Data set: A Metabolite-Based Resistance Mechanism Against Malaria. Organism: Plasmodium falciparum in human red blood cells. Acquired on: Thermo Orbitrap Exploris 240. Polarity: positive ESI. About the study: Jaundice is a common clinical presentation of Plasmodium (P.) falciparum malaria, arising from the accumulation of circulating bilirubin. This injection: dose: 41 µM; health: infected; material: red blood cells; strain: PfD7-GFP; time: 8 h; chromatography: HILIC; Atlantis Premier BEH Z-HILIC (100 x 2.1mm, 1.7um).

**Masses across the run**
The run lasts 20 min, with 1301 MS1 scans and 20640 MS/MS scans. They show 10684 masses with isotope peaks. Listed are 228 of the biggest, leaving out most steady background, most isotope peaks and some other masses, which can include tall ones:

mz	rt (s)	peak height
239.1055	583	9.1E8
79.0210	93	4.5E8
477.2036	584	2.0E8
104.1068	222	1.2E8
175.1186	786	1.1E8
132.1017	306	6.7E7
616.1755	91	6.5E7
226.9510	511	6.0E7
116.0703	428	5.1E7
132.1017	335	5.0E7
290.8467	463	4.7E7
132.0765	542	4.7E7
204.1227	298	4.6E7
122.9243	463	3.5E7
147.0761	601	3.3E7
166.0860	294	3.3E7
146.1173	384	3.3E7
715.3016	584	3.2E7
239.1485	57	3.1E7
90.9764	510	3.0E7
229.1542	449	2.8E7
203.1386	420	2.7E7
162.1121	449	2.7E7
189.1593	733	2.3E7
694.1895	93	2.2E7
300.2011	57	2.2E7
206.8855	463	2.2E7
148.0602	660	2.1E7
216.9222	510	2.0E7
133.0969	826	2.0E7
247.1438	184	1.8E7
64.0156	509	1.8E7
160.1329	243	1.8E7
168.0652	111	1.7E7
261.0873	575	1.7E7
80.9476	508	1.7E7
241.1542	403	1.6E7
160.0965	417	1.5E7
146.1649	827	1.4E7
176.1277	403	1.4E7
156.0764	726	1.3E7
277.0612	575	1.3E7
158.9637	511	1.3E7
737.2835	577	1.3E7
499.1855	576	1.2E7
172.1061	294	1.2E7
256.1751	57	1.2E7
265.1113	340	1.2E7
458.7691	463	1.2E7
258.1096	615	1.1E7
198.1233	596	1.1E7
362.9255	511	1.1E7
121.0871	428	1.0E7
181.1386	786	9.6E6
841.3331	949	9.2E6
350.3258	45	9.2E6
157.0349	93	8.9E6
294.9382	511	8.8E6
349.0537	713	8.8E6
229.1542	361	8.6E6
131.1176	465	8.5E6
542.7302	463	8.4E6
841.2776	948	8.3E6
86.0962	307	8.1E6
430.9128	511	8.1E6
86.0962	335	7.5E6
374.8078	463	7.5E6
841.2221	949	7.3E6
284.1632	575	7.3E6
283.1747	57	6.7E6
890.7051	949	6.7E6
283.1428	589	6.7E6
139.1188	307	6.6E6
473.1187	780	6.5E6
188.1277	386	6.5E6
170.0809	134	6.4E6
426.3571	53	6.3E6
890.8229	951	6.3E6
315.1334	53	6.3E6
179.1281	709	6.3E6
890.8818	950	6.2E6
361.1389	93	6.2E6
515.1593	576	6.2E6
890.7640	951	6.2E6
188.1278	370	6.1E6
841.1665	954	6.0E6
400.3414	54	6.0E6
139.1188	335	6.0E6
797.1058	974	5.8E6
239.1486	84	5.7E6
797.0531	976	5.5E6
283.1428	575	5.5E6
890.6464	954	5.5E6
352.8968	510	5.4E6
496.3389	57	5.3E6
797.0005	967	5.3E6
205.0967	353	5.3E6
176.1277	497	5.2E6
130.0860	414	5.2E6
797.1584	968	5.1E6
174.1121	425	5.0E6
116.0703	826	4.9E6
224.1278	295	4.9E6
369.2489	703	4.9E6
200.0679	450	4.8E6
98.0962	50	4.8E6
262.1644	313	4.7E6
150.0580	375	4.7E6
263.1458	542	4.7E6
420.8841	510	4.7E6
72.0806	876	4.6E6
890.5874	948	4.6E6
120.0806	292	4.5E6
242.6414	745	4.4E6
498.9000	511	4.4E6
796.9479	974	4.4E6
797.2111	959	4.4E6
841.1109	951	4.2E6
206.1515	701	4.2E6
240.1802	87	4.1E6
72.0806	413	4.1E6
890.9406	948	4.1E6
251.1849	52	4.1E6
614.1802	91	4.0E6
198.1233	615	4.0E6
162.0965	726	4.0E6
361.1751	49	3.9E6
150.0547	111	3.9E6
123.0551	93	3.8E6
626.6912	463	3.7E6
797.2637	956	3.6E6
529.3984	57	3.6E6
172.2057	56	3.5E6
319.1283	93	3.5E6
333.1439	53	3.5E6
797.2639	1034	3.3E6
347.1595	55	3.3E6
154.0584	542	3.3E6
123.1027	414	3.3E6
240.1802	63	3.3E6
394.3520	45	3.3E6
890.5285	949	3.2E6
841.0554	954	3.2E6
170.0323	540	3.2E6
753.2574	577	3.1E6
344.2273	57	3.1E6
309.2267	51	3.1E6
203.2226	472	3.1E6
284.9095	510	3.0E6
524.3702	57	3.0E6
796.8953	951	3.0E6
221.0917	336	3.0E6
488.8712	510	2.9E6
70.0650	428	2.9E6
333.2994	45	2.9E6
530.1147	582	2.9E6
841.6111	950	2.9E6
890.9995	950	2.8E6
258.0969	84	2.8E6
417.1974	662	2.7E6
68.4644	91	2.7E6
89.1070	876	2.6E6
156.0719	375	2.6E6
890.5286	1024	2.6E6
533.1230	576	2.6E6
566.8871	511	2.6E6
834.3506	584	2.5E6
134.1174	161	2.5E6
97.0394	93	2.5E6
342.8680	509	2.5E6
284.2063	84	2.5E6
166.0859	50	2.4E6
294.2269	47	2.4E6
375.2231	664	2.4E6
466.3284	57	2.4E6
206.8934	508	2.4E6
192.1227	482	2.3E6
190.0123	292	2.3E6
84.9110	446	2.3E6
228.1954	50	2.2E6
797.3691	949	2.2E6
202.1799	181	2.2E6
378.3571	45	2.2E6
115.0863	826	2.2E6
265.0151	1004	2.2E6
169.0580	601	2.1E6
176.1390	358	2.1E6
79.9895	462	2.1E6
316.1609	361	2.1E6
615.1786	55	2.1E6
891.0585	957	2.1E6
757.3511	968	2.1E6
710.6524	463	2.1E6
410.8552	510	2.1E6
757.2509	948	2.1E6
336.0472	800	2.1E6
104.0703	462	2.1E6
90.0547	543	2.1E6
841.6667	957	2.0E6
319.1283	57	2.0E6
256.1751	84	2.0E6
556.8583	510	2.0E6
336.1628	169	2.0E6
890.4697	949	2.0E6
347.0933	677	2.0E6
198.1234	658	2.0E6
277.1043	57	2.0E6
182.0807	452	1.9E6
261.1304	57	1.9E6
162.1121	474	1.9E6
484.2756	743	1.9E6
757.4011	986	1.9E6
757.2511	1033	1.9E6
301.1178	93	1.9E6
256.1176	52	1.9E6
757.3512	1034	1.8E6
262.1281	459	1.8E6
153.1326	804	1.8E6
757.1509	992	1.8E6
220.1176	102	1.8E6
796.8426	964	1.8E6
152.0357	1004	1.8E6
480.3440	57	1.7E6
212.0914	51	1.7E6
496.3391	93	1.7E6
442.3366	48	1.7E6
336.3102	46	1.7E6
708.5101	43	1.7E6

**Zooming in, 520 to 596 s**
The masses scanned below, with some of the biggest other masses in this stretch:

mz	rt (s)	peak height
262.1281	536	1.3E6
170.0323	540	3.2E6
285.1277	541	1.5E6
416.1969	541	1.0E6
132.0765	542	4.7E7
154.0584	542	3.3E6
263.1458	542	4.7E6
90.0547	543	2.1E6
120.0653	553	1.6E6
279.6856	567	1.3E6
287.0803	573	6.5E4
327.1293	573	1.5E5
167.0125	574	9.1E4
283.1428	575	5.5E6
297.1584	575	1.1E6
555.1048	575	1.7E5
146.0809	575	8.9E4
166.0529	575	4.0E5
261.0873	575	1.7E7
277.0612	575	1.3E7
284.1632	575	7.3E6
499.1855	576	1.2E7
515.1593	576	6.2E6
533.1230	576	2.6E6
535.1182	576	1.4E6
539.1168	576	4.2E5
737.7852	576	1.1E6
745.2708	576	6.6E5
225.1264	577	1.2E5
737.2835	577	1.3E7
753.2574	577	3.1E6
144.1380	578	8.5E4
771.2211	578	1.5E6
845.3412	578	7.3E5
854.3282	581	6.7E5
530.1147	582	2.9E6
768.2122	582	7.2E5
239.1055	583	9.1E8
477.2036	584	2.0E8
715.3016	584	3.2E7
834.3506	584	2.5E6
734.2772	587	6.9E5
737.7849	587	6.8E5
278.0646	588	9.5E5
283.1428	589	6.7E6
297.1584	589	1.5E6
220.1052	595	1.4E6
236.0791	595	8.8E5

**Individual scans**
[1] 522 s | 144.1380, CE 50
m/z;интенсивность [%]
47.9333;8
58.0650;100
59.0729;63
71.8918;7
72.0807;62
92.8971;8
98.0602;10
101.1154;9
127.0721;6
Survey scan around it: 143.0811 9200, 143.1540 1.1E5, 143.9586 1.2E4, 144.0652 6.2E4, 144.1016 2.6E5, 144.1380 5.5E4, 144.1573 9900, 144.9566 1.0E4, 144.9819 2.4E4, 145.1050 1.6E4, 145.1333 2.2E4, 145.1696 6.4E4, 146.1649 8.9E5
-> Ion formula C8H18NO+; adduct and structure open. Confidence 1.00.
Candidates for C8H18NO [M]+, with the chance of each: Butyro-betaine, CCCC(=O)C[N+](C)(C)C 7%; CC(=O)C(C)C[N+](C)(C)C (in silico) 3%; CCC(=O)C(C)[N+](C)(C)C (in silico) 3%; other 87%
Peak formulas, by exact mass: m/z 72.0807 C4H10N+ (loss of C4H8O); m/z 58.0650 C3H8N+ (loss of C5H10O)

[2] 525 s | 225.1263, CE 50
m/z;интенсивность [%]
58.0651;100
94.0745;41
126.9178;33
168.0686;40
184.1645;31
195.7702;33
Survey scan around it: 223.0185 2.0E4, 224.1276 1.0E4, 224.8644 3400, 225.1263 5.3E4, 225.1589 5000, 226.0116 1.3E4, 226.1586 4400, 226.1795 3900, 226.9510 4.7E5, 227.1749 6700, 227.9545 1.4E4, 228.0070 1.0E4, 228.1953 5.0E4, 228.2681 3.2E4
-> Ion formula C8H21N2O3S+; adduct and structure open. Confidence 0.93.
Peak formulas, by exact mass: m/z 168.0686 C5H14NO3S+ (loss of C3H7N); m/z 58.0651 C3H8N+

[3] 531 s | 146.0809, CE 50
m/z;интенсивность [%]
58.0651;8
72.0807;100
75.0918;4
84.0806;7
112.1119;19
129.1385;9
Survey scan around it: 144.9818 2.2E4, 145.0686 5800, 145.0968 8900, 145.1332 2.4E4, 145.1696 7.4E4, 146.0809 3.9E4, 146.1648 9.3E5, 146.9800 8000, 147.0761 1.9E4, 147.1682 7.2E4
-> C6H12NO3+; most likely C6H11NO3 as [M+H]+. No structure assigned. Confidence 0.97.
Peak formulas, by exact mass: m/z 84.0806 C5H10N+ (loss of CH2O3); m/z 72.0807 C4H10N+ (loss of C2H2O3); m/z 58.0651 C3H8N+ (loss of C3H4O3)

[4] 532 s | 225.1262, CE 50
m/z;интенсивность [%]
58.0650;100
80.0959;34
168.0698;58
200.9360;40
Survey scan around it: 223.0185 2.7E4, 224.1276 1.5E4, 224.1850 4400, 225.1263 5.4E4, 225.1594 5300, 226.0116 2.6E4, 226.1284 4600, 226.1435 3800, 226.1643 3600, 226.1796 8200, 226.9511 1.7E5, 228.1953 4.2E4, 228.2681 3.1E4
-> Ion formula C8H21N2O3S+; adduct and structure open. A better scan would help confirm this.

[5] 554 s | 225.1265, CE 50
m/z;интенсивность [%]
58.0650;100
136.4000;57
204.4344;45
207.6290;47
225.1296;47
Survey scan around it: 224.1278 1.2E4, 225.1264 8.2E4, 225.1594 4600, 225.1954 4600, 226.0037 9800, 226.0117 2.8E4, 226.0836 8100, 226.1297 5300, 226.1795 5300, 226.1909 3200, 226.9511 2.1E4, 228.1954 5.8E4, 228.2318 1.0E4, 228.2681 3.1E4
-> Ion formula C8H21N2O3S+; adduct and structure open. A better scan would help confirm this. Much of the strong signal is not assigned to this ion.

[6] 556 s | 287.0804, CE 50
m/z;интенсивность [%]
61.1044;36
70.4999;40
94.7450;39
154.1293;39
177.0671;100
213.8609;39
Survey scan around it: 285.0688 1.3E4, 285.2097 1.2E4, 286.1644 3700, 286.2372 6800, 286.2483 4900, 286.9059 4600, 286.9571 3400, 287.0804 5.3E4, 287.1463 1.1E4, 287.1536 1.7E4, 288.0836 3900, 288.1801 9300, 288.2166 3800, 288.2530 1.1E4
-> Tentative composition C9H21O6P2+. Much of the strong signal is not assigned to this ion.

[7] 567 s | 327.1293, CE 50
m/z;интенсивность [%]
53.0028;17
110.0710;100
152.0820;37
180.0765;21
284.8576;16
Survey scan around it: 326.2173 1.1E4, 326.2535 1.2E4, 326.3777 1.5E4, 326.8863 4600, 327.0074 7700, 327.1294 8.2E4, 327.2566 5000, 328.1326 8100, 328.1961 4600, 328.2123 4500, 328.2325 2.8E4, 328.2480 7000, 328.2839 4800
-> C13H19N4O6+; most likely C13H18N4O6 as [M+H]+. No structure assigned. Confidence 0.98.
Candidates for C13H18N4O6 [M+H]+, with the chance of each: CC(=O)NC(Cc1cnc[nH]1)C(=O)NC(CCC(=O)O)C(=O)O (in silico) 14%; other 86%
Peak formulas, by exact mass: m/z 180.0765 C8H10N3O2+; m/z 152.0820 C7H10N3O+; m/z 110.0710 C5H8N3+; m/z 53.0028 C3HO+

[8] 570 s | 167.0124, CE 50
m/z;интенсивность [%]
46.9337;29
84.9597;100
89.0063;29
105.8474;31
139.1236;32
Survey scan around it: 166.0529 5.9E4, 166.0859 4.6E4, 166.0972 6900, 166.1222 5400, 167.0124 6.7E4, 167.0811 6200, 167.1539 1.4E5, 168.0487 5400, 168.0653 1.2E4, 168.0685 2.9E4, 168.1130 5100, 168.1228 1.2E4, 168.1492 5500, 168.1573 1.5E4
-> Likely inorganic or metal-containing ion. Confidence 0.65. The spectrum may be mixed.

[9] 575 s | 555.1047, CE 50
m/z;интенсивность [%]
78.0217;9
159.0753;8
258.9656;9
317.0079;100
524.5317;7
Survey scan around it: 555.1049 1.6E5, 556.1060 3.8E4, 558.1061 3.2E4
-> Not annotated.

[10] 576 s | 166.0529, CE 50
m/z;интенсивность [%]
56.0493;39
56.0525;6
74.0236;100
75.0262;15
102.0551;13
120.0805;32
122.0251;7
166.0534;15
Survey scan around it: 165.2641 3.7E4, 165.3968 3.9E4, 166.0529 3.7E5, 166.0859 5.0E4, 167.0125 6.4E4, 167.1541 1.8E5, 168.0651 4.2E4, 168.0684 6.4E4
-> Ion formula C5H12NO3S+; adduct and structure open. Confidence 1.00.
Peak formulas, by exact mass: m/z 166.0534 C5H12NO3S+ (precursor); m/z 102.0551 C4H8NO2+ (loss of CH4OS); m/z 74.0236 C2H4NO2+ (loss of C3H8OS); m/z 56.0493 C3H6N+

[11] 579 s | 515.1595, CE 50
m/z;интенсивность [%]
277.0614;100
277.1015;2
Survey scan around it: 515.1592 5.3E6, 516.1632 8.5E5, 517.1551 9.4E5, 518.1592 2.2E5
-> Ion formula C16H36KN4O8S2+; adduct and structure open. This ion alone may not settle the call. Confidence 0.98.

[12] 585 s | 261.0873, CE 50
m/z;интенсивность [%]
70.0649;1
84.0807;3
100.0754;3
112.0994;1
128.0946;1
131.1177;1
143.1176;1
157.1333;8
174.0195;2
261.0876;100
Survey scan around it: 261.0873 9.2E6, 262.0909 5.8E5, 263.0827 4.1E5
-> C8H18N2O4S, seen as [M+Na]+; assigned to 4-(2-Hydroxyethyl)-1-piperazineethanesulfonic acid, O=S(=O)(O)CCN1CCN(CCO)CC1. Confidence 0.98.
Candidates for C8H18N2O4S [M+Na]+, with the chance of each: 4-(2-Hydroxyethyl)-1-piperazineethanesulfonic acid, O=S(=O)(O)CCN1CCN(CCO)CC1 98%; other 2%
Peak formulas, by exact mass: m/z 261.0876 C8H18N2NaO4S+ (precursor); m/z 174.0195 C4H9NNaO3S+ (loss of C4H9NO); m/z 157.1333 C8H17N2O+; m/z 143.1176 C7H15N2O+; m/z 131.1177 C6H15N2O+; m/z 100.0754 C5H10NO+; m/z 84.0807 C5H10N+; m/z 70.0649 C4H8N+

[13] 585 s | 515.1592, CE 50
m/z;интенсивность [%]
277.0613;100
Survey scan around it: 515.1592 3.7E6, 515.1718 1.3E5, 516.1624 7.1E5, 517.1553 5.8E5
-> Comes out with scan 12, and the two masses fit one molecule, C8H18N2O4S, as [M+Na]+ there and [2M+K]+ here. The ion is then C16H36KN4O8S2+.

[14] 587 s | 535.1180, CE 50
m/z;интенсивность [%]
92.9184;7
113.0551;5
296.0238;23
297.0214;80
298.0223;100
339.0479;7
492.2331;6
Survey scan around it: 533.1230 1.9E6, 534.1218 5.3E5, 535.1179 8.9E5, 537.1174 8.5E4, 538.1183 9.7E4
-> No confident match or formula.

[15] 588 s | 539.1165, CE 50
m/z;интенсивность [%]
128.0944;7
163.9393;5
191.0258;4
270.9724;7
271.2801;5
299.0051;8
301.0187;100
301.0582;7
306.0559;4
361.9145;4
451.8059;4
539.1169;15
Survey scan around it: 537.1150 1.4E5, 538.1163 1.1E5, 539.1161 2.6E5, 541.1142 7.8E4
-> Candidate ion formulas, none certain: C23H24KN4O9+, score 0.10.

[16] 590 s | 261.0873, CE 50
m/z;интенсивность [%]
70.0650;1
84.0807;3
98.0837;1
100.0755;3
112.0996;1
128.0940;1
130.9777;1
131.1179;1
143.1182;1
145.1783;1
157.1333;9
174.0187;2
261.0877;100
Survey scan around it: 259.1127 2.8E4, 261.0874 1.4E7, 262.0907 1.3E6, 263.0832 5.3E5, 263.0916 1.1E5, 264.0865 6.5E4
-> C8H18N2O4S, seen as [M+Na]+; assigned to 4-(2-Hydroxyethyl)-1-piperazineethanesulfonic acid, O=S(=O)(O)CCN1CCN(CCO)CC1. Confidence 0.98. Class: Diazinanes.
Candidates for C8H18N2O4S [M+Na]+, with the chance of each: 4-(2-Hydroxyethyl)-1-piperazineethanesulfonic acid, O=S(=O)(O)CCN1CCN(CCO)CC1 98%; other 2%
Peak formulas, by exact mass: m/z 261.0877 C8H18N2NaO4S+ (precursor); m/z 174.0187 C4H9NNaO3S+ (loss of C4H9NO); m/z 157.1333 C8H17N2O+; m/z 143.1182 C7H15N2O+; m/z 131.1179 C6H15N2O+; m/z 130.9777 C2H4NaO3S+; m/z 100.0755 C5H10NO+; m/z 84.0807 C5H10N+; m/z 70.0650 C4H8N+

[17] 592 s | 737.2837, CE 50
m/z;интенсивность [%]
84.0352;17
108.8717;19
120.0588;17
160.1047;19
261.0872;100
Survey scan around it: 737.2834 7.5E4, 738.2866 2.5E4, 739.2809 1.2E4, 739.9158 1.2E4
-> No annotation.

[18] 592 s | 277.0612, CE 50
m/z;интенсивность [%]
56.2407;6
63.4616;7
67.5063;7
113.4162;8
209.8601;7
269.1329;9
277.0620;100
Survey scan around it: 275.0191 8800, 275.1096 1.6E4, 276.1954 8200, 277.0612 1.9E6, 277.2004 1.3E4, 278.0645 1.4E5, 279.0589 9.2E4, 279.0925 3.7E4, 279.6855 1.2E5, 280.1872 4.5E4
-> Comes out with scan 12, and the two masses fit one molecule, C8H18N2O4S, as [M+Na]+ there and [M+K]+ here. That would make the ion C8H18KN2O4S+.

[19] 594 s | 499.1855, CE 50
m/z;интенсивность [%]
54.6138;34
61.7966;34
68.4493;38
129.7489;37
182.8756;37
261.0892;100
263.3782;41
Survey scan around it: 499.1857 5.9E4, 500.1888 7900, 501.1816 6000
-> Appears at about the same time as scan 12, and together they fit one molecule, C8H18N2O4S, as [M+Na]+ there and [2M+Na]+ here. The ion is then C16H36N4NaO8S2+.

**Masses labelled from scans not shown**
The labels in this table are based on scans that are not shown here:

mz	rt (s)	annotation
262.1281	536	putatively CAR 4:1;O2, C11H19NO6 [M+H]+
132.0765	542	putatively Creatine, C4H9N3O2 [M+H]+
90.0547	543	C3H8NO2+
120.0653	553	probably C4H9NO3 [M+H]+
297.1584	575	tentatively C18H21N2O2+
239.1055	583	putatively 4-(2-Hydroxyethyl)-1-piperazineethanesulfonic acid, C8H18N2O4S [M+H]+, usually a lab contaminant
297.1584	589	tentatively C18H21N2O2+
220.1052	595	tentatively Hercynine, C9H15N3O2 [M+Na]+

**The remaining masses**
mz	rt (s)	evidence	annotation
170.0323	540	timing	probably [M+K]+ of the molecule that gives 132.0765 (putatively Creatine)
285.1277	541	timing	probably [2M+Na]+ of the molecule that gives 132.0765 (putatively Creatine)
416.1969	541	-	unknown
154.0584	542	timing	probably [M+Na]+ of the molecule that gives 132.0765 (putatively Creatine)
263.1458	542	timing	probably [2M+H]+ of the molecule that gives 132.0765 (putatively Creatine)
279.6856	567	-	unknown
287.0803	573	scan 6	tentatively C9H21O6P2+ (the spectrum may be mixed)
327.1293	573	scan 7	probably C13H18N4O6 [M+H]+
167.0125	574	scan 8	probably an inorganic or metal-containing ion
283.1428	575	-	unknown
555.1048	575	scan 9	unknown
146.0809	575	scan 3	probably C6H11NO3 [M+H]+
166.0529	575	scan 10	C5H12NO3S+
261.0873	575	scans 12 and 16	4-(2-Hydroxyethyl)-1-piperazineethanesulfonic acid, C8H18N2O4S [M+Na]+, usually a lab contaminant
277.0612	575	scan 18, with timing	probably [M+K]+ of the molecule that gives 261.0873 (C8H18N2O4S), usually a lab contaminant
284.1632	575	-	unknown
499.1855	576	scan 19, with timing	probably [2M+Na]+ of the molecule that gives 261.0873 (C8H18N2O4S), usually a lab contaminant
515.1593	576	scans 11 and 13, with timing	probably [2M+K]+ of the molecule that gives 261.0873 (C8H18N2O4S), usually a lab contaminant
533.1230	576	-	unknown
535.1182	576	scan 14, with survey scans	probably an isotope peak of 533.1230
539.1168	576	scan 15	unknown
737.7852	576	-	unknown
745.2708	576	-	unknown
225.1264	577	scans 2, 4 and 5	C8H21N2O3S+
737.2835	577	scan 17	unknown
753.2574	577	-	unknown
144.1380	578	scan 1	C8H18NO+
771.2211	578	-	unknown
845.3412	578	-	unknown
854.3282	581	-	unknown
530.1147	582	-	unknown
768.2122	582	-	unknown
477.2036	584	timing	probably [2M+H]+ of the molecule that gives 239.1055 (C8H18N2O4S), usually a lab contaminant
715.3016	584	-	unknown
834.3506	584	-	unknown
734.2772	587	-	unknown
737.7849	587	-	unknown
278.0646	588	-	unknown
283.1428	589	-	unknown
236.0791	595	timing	probably [M+K]+ of the molecule that gives 220.1052 (tentatively Hercynine)

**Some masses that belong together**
- At 542 s, 5 masses probably come from one molecule, putatively Creatine (C4H9N3O2): 132.0765 [M+H]+, 154.0584 [M+Na]+, 170.0323 [M+K]+, 263.1458 [2M+H]+ and 285.1277 [2M+Na]+.
- At 575 s, 4 masses probably come from one molecule, 4-(2-Hydroxyethyl)-1-piperazineethanesulfonic acid (C8H18N2O4S), usually a lab contaminant: 261.0873 [M+Na]+, 277.0612 [M+K]+, 499.1855 [2M+Na]+ and 515.1593 [2M+K]+.
- At 583 s, 2 masses probably come from one molecule, putatively 4-(2-Hydroxyethyl)-1-piperazineethanesulfonic acid (C8H18N2O4S), usually a lab contaminant: 239.1055 [M+H]+ and 477.2036 [2M+H]+.
- At 595 s, 2 masses probably come from one molecule, tentatively Hercynine (C9H15N3O2): 220.1052 [M+Na]+ and 236.0791 [M+K]+.